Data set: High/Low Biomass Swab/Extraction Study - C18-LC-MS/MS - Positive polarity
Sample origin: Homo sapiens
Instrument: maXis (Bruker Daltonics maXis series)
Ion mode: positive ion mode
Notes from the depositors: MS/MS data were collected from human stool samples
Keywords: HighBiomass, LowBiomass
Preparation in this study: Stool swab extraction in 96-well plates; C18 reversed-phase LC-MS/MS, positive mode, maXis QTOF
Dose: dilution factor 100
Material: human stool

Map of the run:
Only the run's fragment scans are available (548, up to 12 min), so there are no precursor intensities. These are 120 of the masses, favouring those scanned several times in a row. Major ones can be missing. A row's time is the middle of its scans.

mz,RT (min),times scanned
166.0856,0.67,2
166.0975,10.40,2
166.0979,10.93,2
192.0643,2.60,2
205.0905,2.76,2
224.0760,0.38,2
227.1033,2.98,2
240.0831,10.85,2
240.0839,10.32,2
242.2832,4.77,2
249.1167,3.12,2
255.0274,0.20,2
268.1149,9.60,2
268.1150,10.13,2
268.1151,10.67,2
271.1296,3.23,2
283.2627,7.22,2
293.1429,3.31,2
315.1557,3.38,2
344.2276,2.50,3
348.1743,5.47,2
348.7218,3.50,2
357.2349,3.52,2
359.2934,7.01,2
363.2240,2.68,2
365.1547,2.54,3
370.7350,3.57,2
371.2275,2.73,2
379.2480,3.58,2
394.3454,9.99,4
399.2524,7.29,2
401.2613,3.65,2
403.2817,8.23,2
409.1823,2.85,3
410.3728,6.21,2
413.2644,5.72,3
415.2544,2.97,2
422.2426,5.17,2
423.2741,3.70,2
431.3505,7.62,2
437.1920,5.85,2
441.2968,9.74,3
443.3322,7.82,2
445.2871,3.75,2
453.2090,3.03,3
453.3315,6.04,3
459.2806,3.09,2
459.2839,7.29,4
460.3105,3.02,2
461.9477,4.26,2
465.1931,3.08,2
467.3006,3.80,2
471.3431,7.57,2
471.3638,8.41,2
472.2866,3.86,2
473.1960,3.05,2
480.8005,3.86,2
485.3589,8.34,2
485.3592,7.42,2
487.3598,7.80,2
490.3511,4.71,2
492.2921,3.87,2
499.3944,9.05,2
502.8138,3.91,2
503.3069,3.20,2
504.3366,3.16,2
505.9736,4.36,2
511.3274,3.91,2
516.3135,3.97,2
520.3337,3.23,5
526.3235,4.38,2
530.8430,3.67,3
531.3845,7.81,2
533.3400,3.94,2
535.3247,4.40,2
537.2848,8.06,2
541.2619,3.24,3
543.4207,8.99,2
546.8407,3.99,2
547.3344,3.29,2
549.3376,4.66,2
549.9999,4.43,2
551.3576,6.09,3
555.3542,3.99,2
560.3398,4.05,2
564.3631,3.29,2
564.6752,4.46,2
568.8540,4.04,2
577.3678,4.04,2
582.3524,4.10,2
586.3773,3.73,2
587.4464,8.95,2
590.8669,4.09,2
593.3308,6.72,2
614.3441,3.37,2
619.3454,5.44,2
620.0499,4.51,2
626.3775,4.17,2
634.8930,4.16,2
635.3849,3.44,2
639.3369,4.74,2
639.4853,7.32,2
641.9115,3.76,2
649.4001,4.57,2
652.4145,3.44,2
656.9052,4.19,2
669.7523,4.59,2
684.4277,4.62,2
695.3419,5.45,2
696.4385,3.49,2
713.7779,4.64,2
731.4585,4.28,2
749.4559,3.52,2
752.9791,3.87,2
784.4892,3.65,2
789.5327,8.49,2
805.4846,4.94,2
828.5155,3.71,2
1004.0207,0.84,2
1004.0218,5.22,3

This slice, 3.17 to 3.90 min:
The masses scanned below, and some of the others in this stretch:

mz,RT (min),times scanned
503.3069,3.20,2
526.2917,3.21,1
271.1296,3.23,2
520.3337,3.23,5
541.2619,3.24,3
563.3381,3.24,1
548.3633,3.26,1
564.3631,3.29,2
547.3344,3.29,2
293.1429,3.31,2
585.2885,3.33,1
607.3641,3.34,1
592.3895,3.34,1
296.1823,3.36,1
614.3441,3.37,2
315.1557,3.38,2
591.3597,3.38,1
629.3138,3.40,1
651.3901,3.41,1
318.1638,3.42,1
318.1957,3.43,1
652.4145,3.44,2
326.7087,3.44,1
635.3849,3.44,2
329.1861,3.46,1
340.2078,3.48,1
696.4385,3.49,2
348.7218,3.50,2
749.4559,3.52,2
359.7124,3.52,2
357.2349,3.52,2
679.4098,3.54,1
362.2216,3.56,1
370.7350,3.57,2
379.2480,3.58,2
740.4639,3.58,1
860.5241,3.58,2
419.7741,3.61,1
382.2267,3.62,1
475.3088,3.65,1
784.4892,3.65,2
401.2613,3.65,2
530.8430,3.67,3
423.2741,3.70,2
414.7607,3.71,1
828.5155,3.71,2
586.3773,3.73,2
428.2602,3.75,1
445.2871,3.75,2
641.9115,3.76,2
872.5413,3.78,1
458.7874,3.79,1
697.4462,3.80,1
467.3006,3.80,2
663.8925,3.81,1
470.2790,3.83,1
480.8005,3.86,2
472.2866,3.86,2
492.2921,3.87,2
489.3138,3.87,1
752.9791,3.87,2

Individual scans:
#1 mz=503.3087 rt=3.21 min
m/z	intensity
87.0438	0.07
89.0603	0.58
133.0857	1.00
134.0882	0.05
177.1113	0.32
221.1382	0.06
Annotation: C22H46O12, seen as [M+H]+. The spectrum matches undecaethylene glycol, OCCOCCOCCOCCOCCOCCOCCOCCOCCOCCOCCO (MSI level 2).
Peak assignments:
87.0438: C4H7O2+
89.0603: C4H9O2+ (piece *CCOCCO)
133.0857: C6H13O3+ (piece *CCOCCOCCO)
221.1382: C10H21O5+ (piece *CCOCCOCCOCCOCCO)

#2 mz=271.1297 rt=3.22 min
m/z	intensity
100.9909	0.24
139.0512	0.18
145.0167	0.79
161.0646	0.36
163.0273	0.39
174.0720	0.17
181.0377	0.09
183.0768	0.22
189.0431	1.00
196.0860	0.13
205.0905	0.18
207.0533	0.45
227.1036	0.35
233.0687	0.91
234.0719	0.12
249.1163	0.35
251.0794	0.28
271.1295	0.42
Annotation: Likely calcium adduct ion: CaC9H24N2O3Na+. (p = 0.55)

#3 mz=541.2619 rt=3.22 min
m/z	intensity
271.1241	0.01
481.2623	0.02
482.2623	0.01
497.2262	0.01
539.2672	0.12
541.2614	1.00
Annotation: Comes out with scan 1, and the two masses fit one molecule, C22H46O12, as [M+H]+ there and [M+K]+ here. So this ion is probably C22H46KO12+.

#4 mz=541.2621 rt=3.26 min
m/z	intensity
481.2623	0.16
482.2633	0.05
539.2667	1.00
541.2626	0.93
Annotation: Elutes with scan 1, and the two masses fit one molecule, C22H46O12, as [M+H]+ there and [M+K]+ here. So this ion is probably C22H46KO12+.

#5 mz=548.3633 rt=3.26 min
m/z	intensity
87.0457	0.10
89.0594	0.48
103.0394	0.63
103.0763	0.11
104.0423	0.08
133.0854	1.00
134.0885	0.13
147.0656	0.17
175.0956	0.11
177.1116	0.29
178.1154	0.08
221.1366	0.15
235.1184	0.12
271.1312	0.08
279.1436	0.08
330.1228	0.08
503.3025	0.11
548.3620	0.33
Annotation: Mass differences fit C2H7N to 503.3025. Fragments with one fitting formula: 103.0394 C4H7O3+, 89.0594 C4H9O2+. Possible markers: 89.0594 (polyethylene glycol unit). Formula candidates: C31H50NO7+, score 0.09.

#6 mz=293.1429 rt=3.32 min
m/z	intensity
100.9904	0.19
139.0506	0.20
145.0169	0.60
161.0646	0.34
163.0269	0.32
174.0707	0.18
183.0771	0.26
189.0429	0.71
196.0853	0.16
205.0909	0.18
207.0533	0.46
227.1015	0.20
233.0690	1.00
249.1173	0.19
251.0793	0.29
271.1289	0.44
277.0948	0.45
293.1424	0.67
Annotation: Likely calcium adduct ion: CaC15H25O3+. (p = 0.55)

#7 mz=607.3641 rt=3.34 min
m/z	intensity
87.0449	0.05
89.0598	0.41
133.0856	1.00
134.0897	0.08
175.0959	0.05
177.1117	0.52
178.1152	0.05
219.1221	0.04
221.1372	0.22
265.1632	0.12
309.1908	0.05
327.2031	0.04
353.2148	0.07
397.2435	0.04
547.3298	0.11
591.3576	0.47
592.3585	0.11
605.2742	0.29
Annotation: Ion formula probably C25H55N2O14+. A better scan would help confirm this. (p = 0.72).
Peak assignments:
87.0449: C4H7O2+
89.0598: C4H9O2+
133.0856: C6H13O3+
175.0959: C8H15O4+
219.1221: C10H19O5+
221.1372: C10H21O5+
265.1632: C12H25O6+
309.1908: C14H29O7+
327.2031: C14H31O8+
353.2148: C16H33O8+
397.2435: C18H37O9+
547.3298: C24H51O13+ (loss of CH4N2O)
Structure candidates for C25H51NO14 [M+NH4]+, most likely first:
10% NC(=O)OCCOCCOCCOCCOCCOCCOCCOCCOCCOCCOCCOCCO (in silico)
90% other

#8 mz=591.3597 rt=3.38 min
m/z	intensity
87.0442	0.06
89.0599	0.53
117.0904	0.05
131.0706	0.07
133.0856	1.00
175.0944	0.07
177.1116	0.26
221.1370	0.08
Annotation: Level 2: HO-PEG13-OH | C26H54O14 | [M+H]+ | OCCOCCOCCOCCOCCOCCOCCOCCOCCOCCOCCOCCOCCO.
Peak assignments:
87.0442: C4H7O2+
89.0599: C4H9O2+ (piece *CCOCCO)
117.0904: C6H13O2+
131.0706: C6H11O3+
133.0856: C6H13O3+ (piece *CCOCCOCCO)
221.1370: C10H21O5+ (piece *CCOCCOCCOCCOCCO)

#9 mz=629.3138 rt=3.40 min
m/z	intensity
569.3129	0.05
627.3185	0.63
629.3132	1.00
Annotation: Elutes with scan 8, and the two masses fit one molecule, C26H54O14, as [M+H]+ there and [M+K]+ here. The ion is then C26H54KO14+.

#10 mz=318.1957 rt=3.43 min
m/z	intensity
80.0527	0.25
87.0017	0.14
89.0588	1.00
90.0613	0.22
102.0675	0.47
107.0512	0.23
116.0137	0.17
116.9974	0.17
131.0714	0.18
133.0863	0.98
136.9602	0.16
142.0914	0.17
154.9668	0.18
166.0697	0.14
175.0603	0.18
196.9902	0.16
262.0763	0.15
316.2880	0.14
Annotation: Fragments with one fitting formula: 89.0588 C4H9O2+. Possible markers: 89.0588 (polyethylene glycol unit).

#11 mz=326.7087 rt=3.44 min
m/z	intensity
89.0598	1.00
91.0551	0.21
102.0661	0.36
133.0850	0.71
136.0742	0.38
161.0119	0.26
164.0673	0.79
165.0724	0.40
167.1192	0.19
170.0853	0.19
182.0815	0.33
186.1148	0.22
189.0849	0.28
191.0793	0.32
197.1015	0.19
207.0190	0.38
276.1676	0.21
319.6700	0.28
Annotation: Fragments with one fitting formula: 91.0551 C7H7+, 89.0598 C4H9O2+. Possible markers: 91.0551 (benzyl or tropylium), 89.0598 (polyethylene glycol unit).

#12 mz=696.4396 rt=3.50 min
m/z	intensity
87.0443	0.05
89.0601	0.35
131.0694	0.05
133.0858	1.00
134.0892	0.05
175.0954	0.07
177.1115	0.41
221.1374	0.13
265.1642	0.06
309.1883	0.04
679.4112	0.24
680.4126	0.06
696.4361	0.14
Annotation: Likely HO-PEG15-OH, OCCOCCOCCOCCOCCOCCOCCOCCOCCOCCOCCOCCOCCOCCOCCO (C30H62O16, [M+NH4]+). (p = 0.76).
Peak assignments:
87.0443: C4H7O2+
89.0601: C4H9O2+ (piece *CCOCCO)
131.0694: C6H11O3+
133.0858: C6H13O3+ (piece *CCOCCOCCO)
175.0954: C8H15O4+
221.1374: C10H21O5+ (piece *CCOCCOCCOCCOCCO)
265.1642: C12H25O6+ (piece *CCOCCOCCOCCOCCOCCO)
309.1883: C14H29O7+ (piece *CCOCCOCCOCCOCCOCCOCCO)
679.4112: C30H63O16+ (loss of NH3)
696.4361: C30H66NO16+ precursor
Structure candidates for C30H62O16 [M+NH4]+, most likely first:
76% HO-PEG15-OH, OCCOCCOCCOCCOCCOCCOCCOCCOCCOCCOCCOCCOCCOCCOCCO
24% other

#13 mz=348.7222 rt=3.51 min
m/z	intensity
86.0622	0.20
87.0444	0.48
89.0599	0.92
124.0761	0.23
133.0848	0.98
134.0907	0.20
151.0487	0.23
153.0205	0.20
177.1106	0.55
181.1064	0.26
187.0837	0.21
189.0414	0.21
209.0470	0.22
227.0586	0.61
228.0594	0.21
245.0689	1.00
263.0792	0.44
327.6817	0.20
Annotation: Fragments with one fitting formula: 89.0599 C4H9O2+, 87.0444 C4H7O2+. Possible markers: 89.0599 (polyethylene glycol unit).

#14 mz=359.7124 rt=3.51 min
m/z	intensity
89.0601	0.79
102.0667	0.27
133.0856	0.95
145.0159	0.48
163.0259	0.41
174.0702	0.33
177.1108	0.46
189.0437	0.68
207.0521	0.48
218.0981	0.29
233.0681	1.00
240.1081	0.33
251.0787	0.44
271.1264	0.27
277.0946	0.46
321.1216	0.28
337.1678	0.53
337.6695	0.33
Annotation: Fragments with one fitting formula: 89.0601 C4H9O2+. Possible markers: 89.0601 (polyethylene glycol unit).

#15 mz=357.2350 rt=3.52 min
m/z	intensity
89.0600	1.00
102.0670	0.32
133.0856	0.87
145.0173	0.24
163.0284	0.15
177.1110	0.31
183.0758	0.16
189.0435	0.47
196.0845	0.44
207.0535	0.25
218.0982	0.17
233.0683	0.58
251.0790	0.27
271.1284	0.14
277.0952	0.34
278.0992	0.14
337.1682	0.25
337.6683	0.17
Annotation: Fragments with one fitting formula: 89.0600 C4H9O2+. Possible markers: 89.0600 (polyethylene glycol unit).

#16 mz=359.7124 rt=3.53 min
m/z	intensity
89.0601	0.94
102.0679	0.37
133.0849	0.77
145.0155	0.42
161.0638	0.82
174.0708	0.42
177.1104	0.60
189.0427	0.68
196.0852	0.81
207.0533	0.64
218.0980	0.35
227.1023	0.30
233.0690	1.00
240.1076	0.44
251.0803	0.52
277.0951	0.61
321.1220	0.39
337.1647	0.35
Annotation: Fragments with one fitting formula: 89.0601 C4H9O2+. Possible markers: 89.0601 (polyethylene glycol unit).

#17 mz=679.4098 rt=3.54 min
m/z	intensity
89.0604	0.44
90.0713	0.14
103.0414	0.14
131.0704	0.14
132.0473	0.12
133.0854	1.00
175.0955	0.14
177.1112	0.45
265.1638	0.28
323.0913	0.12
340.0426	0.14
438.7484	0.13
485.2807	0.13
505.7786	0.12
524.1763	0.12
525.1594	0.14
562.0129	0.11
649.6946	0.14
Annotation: Appears at about the same time as scan 12, and the two masses fit one molecule, C30H62O16, as [M+NH4]+ there and [M+H]+ here. Likely HO-PEG15-OH, OCCOCCOCCOCCOCCOCCOCCOCCOCCOCCOCCOCCOCCOCCOCCO (C30H62O16, [M+H]+).

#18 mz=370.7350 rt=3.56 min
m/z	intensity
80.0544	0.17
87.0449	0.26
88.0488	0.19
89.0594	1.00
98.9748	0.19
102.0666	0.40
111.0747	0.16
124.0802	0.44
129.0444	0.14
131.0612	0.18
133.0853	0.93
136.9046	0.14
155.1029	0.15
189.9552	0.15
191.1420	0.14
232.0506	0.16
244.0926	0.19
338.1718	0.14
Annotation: Fragments with one fitting formula: 89.0594 C4H9O2+, 87.0449 C4H7O2+. Possible markers: 89.0594 (polyethylene glycol unit).

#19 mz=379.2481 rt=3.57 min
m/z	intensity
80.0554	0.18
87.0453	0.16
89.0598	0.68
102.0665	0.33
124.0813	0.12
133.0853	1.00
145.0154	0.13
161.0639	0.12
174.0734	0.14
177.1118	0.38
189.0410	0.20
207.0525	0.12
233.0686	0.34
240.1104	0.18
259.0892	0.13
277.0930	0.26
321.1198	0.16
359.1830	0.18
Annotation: Fragments with one fitting formula: 89.0598 C4H9O2+, 87.0453 C4H7O2+. Possible markers: 89.0598 (polyethylene glycol unit).

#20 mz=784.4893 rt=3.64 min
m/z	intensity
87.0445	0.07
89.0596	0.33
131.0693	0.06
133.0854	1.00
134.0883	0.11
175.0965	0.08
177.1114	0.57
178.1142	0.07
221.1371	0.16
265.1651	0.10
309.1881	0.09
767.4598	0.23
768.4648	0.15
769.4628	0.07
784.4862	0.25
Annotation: Likely HO-PEG17-OH, OCCOCCOCCOCCOCCOCCOCCOCCOCCOCCOCCOCCOCCOCCOCCOCCOCCO (C34H70O18, [M+NH4]+). (p = 0.79). Class: Organooxygen compounds.
Peak assignments:
87.0445: C4H7O2+
89.0596: C4H9O2+ (piece *CCOCCO)
131.0693: C6H11O3+
133.0854: C6H13O3+ (piece *CCOCCOCCO)
175.0965: C8H15O4+
221.1371: C10H21O5+ (piece *CCOCCOCCOCCOCCO)
265.1651: C12H25O6+ (piece *CCOCCOCCOCCOCCOCCO)
309.1881: C21H25O2+
767.4598: C34H71O18+ (loss of NH3)
768.4648: C33H70NO18+ (loss of CH4)
784.4862: C34H74NO18+ precursor
Structure candidates for C34H70O18 [M+NH4]+, most likely first:
79% HO-PEG17-OH, OCCOCCOCCOCCOCCOCCOCCOCCOCCOCCOCCOCCOCCOCCOCCOCCOCCO
21% other

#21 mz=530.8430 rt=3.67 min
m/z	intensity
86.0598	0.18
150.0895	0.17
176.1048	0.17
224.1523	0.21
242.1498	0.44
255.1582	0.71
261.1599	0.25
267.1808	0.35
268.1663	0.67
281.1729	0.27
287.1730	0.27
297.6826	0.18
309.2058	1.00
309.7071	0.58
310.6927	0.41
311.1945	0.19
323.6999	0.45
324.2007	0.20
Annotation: Fragments with one fitting formula: 86.0598 C4H8NO+.

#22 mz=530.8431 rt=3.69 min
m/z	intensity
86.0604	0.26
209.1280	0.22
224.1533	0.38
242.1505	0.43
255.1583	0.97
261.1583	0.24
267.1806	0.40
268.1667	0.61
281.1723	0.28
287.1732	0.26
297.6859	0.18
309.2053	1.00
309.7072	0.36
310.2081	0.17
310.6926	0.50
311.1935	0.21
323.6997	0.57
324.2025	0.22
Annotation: Fragments with one fitting formula: 86.0604 C4H8NO+.

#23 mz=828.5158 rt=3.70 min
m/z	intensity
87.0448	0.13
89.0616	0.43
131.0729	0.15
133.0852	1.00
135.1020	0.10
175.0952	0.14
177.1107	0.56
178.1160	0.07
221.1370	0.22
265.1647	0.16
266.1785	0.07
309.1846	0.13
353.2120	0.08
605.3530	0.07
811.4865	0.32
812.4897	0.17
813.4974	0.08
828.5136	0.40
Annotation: Tentatively OCCOCCOCCOCCOCCOCCOCCOCCOCCOCCOCCOCCOCCOCCOCCOCCOCCOCCO (C36H74O19, [M+NH4]+). (p = 0.62). Class: Organooxygen compounds.
Peak assignments:
87.0448: C4H7O2+
133.0852: C6H13O3+
135.1020: C6H15O3+
175.0952: C8H15O4+
221.1370: C10H21O5+
265.1647: C12H25O6+
309.1846: C21H25O2+
353.2120: C23H29O3+
811.4865: C36H75O19+ (loss of NH3)
812.4897: C35H74NO19+ (loss of CH4)
828.5136: C36H78NO19+ precursor
Structure candidates for C36H74O19 [M+NH4]+, most likely first:
62% OCCOCCOCCOCCOCCOCCOCCOCCOCCOCCOCCOCCOCCOCCOCCOCCOCCOCCO
38% other

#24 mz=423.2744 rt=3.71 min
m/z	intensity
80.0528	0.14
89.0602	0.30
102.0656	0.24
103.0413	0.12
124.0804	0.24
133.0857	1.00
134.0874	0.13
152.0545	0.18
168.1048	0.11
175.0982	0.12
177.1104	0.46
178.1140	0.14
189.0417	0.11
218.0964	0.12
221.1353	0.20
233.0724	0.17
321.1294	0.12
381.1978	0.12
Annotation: Fragments with one fitting formula: 89.0602 C4H9O2+. Possible markers: 89.0602 (polyethylene glycol unit).

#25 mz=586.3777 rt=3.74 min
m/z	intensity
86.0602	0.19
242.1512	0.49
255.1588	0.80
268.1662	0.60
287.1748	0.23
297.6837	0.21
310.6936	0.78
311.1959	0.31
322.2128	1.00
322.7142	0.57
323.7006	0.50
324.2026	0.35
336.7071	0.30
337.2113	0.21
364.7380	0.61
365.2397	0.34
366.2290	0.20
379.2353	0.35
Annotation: Fragments with one fitting formula: 86.0602 C4H8NO+.

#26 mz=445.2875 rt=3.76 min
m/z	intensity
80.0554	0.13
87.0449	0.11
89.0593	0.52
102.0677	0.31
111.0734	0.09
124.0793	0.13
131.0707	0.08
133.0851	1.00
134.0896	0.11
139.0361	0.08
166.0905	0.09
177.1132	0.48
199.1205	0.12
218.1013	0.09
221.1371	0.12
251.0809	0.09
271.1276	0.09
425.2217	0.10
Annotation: Fragments with one fitting formula: 89.0593 C4H9O2+, 87.0449 C4H7O2+. Possible markers: 89.0593 (polyethylene glycol unit).

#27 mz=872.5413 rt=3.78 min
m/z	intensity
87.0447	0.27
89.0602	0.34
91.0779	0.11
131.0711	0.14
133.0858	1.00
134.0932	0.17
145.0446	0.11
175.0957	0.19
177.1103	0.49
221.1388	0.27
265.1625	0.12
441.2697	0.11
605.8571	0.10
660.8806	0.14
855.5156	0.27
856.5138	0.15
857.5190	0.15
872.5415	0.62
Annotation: Likely OCCOCCOCCOCCOCCOCCOCCOCCOCCOCCOCCOCCOCCOCCOCCOCCOCCOCCOCCO (C38H78O20, [M+NH4]+). (p = 0.73).
Peak assignments:
87.0447: C4H7O2+
89.0602: C4H9O2+ (piece *CCOCCO)
131.0711: C6H11O3+
133.0858: C6H13O3+ (piece *CCOCCOCCO)
175.0957: C8H15O4+
221.1388: C10H21O5+ (piece *CCOCCOCCOCCOCCO)
265.1625: C12H25O6+ (piece *CCOCCOCCOCCOCCOCCO)
441.2697: C20H41O10+ (piece *CCOCCOCCOCCOCCOCCOCCOCCOCCOCCO)
855.5156: C38H79O20+ (loss of NH3)
856.5138: C37H78NO20+ (loss of CH4)
872.5415: C38H82NO20+ precursor
Structure candidates for C38H78O20 [M+NH4]+, most likely first:
73% OCCOCCOCCOCCOCCOCCOCCOCCOCCOCCOCCOCCOCCOCCOCCOCCOCCOCCOCCO
27% other

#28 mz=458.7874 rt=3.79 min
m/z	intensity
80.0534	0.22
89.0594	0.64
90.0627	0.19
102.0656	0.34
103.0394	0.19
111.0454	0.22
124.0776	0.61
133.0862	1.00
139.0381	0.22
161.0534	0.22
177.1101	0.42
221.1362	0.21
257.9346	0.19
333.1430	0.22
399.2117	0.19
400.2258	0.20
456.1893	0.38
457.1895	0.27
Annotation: Fragments with one fitting formula: 111.0454 C6H7O2+, 103.0394 C4H7O3+, 89.0594 C4H9O2+. Possible markers: 89.0594 (polyethylene glycol unit).

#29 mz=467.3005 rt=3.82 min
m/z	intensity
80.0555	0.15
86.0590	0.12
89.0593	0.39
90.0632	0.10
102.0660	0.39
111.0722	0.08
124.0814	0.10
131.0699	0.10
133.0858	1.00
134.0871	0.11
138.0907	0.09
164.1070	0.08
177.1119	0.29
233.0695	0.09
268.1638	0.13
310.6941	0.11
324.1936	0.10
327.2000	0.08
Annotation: Ion formula probably C26H43O7+. (p = 0.52).
Peak assignments:
131.0699: C6H11O3+

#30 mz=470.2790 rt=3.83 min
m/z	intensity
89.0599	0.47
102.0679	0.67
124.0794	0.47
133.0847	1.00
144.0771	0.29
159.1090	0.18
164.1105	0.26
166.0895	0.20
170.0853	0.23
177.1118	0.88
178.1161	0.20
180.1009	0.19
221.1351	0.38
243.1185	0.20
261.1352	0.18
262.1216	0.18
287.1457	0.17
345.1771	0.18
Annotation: Fragments with one fitting formula: 89.0599 C4H9O2+. Possible markers: 89.0599 (polyethylene glycol unit).

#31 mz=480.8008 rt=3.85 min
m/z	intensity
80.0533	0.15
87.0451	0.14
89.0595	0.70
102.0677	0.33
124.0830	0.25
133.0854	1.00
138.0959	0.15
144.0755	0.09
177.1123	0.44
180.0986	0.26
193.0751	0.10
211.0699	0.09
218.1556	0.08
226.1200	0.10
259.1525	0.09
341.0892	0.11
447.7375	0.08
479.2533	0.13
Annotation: Fragments with one fitting formula: 144.0755 C5H10N3O2+, 89.0595 C4H9O2+, 87.0451 C4H7O2+. Possible markers: 89.0595 (polyethylene glycol unit).

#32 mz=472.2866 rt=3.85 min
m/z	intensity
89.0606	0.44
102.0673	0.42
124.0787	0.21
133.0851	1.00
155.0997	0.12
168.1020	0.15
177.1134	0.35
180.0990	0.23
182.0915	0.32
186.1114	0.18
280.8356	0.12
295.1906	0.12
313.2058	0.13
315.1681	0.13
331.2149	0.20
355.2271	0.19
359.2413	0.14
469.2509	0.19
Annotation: Fragments with one fitting formula: 89.0606 C4H9O2+. Possible markers: 89.0606 (polyethylene glycol unit).

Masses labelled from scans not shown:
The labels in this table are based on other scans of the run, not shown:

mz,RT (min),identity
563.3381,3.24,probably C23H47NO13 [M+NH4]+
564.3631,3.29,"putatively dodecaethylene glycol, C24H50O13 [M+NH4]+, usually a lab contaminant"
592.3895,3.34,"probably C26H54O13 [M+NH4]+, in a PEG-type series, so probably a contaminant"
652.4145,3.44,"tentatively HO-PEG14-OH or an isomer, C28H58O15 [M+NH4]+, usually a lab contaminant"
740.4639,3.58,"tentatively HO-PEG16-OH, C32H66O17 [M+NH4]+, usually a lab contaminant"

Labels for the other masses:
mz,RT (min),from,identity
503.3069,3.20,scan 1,"putatively undecaethylene glycol, C22H46O12 [M+H]+, usually a lab contaminant"
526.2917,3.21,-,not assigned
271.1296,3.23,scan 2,"probably a calcium adduct ion, in a PEG-type series, so probably a contaminant"
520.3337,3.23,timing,"probably [M+NH4]+ of the molecule that gives 503.3069 (putatively undecaethylene glycol), usually a lab contaminant"
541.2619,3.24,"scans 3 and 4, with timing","probably [M+K]+ of the molecule that gives 503.3069 (putatively undecaethylene glycol), usually a lab contaminant"
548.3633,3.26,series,"likely a PEG-type polymer or detergent, in a series with steps of C2H4O"
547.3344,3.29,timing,"probably [M+H]+ of the molecule that gives 564.3631 (putatively dodecaethylene glycol), usually a lab contaminant"
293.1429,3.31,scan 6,"probably a calcium adduct ion, in a PEG-type series, so probably a contaminant"
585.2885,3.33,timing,"probably [M+K]+ of the molecule that gives 564.3631 (putatively dodecaethylene glycol), usually a lab contaminant"
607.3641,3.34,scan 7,tentatively C25H55N2O14+
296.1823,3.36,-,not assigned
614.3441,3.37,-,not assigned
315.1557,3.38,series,"likely a PEG-type polymer or detergent, in a series with steps of C2H4O"
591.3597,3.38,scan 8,"putatively HO-PEG13-OH, C26H54O14 [M+H]+, usually a lab contaminant"
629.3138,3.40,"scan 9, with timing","probably [M+K]+ of the molecule that gives 591.3597 (putatively HO-PEG13-OH), usually a lab contaminant"
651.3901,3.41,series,"likely a PEG-type polymer or detergent, in a series with steps of C2H4O"
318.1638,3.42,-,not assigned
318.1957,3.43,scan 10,not assigned
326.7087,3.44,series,"likely a PEG-type polymer or detergent, in a series with steps of C2H4O"
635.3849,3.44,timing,"probably [M+H]+ of the molecule that gives 652.4145 (tentatively HO-PEG14-OH or an isomer), usually a lab contaminant"
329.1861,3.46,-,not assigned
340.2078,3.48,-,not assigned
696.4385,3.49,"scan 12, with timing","probably [M+NH4]+ of the molecule that gives 679.4098 (likely HO-PEG15-OH), usually a lab contaminant"
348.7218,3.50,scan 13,not assigned
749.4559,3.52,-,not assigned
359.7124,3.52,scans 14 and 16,not assigned
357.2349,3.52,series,"likely a PEG-type polymer or detergent, in a series with steps of C2H4O"
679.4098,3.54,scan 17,"likely HO-PEG15-OH, C30H62O16 [M+H]+, usually a lab contaminant"
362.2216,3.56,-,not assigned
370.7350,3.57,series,"likely a PEG-type polymer or detergent, in a series with steps of C2H4O"
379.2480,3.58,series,"likely a PEG-type polymer or detergent, in a series with steps of C2H4O"
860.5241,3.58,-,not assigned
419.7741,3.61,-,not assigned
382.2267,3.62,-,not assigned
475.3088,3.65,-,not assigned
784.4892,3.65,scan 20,"likely HO-PEG17-OH, C34H70O18 [M+NH4]+, usually a lab contaminant"
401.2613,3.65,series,"likely a PEG-type polymer or detergent, in a series with steps of C2H4O"
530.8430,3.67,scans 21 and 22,not assigned
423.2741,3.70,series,"likely a PEG-type polymer or detergent, in a series with steps of C2H4O"
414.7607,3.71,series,"likely a PEG-type polymer or detergent, in a series with steps of C2H4O"
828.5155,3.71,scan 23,"tentatively OCCOCCOCCOCCOCCOCCOCCOCCOCCOCCOCCOCCOCCOCCOCCOCCOCCOCCO, C36H74O19 [M+NH4]+, usually a lab contaminant"
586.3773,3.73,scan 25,not assigned
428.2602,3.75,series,"likely a PEG-type polymer or detergent, in a series with steps of C2H4O"
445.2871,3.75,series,"likely a PEG-type polymer or detergent, in a series with steps of C2H4O"
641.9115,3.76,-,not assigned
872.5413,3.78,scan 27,"likely OCCOCCOCCOCCOCCOCCOCCOCCOCCOCCOCCOCCOCCOCCOCCOCCOCCOCCOCCO, C38H78O20 [M+NH4]+, usually a lab contaminant"
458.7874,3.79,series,"likely a PEG-type polymer or detergent, in a series with steps of C2H4O"
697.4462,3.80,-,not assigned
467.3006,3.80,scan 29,"tentatively C26H43O7+, in a PEG-type series, so probably a contaminant"
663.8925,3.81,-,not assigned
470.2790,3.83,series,"likely a PEG-type polymer or detergent, in a series with steps of C2H4O"
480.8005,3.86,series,"likely a PEG-type polymer or detergent, in a series with steps of C2H4O"
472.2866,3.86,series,"likely a PEG-type polymer or detergent, in a series with steps of C2H4O"
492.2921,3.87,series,"likely a PEG-type polymer or detergent, in a series with steps of C2H4O"
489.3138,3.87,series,"likely a PEG-type polymer or detergent, in a series with steps of C2H4O"
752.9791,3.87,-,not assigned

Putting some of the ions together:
- At 3.20 min, 3 masses probably come from one molecule, putatively undecaethylene glycol (C22H46O12), usually a lab contaminant: 503.3069 [M+H]+, 520.3337 [M+NH4]+ and 541.2619 [M+K]+.
- At 3.29 min, 3 masses probably come from one molecule, putatively dodecaethylene glycol (C24H50O13), usually a lab contaminant: 564.3631 [M+NH4]+, 547.3344 [M+H]+ and 585.2885 [M+K]+.
- At 3.38 min, 2 masses probably come from one molecule, putatively HO-PEG13-OH (C26H54O14), usually a lab contaminant: 591.3597 [M+H]+ and 629.3138 [M+K]+.
- At 3.44 min, 2 masses probably come from one molecule, tentatively HO-PEG14-OH or an isomer (C28H58O15), usually a lab contaminant: 652.4145 [M+NH4]+ and 635.3849 [M+H]+.
- At 3.54 min, 2 masses probably come from one molecule, likely HO-PEG15-OH (C30H62O16), usually a lab contaminant: 679.4098 [M+H]+ and 696.4385 [M+NH4]+.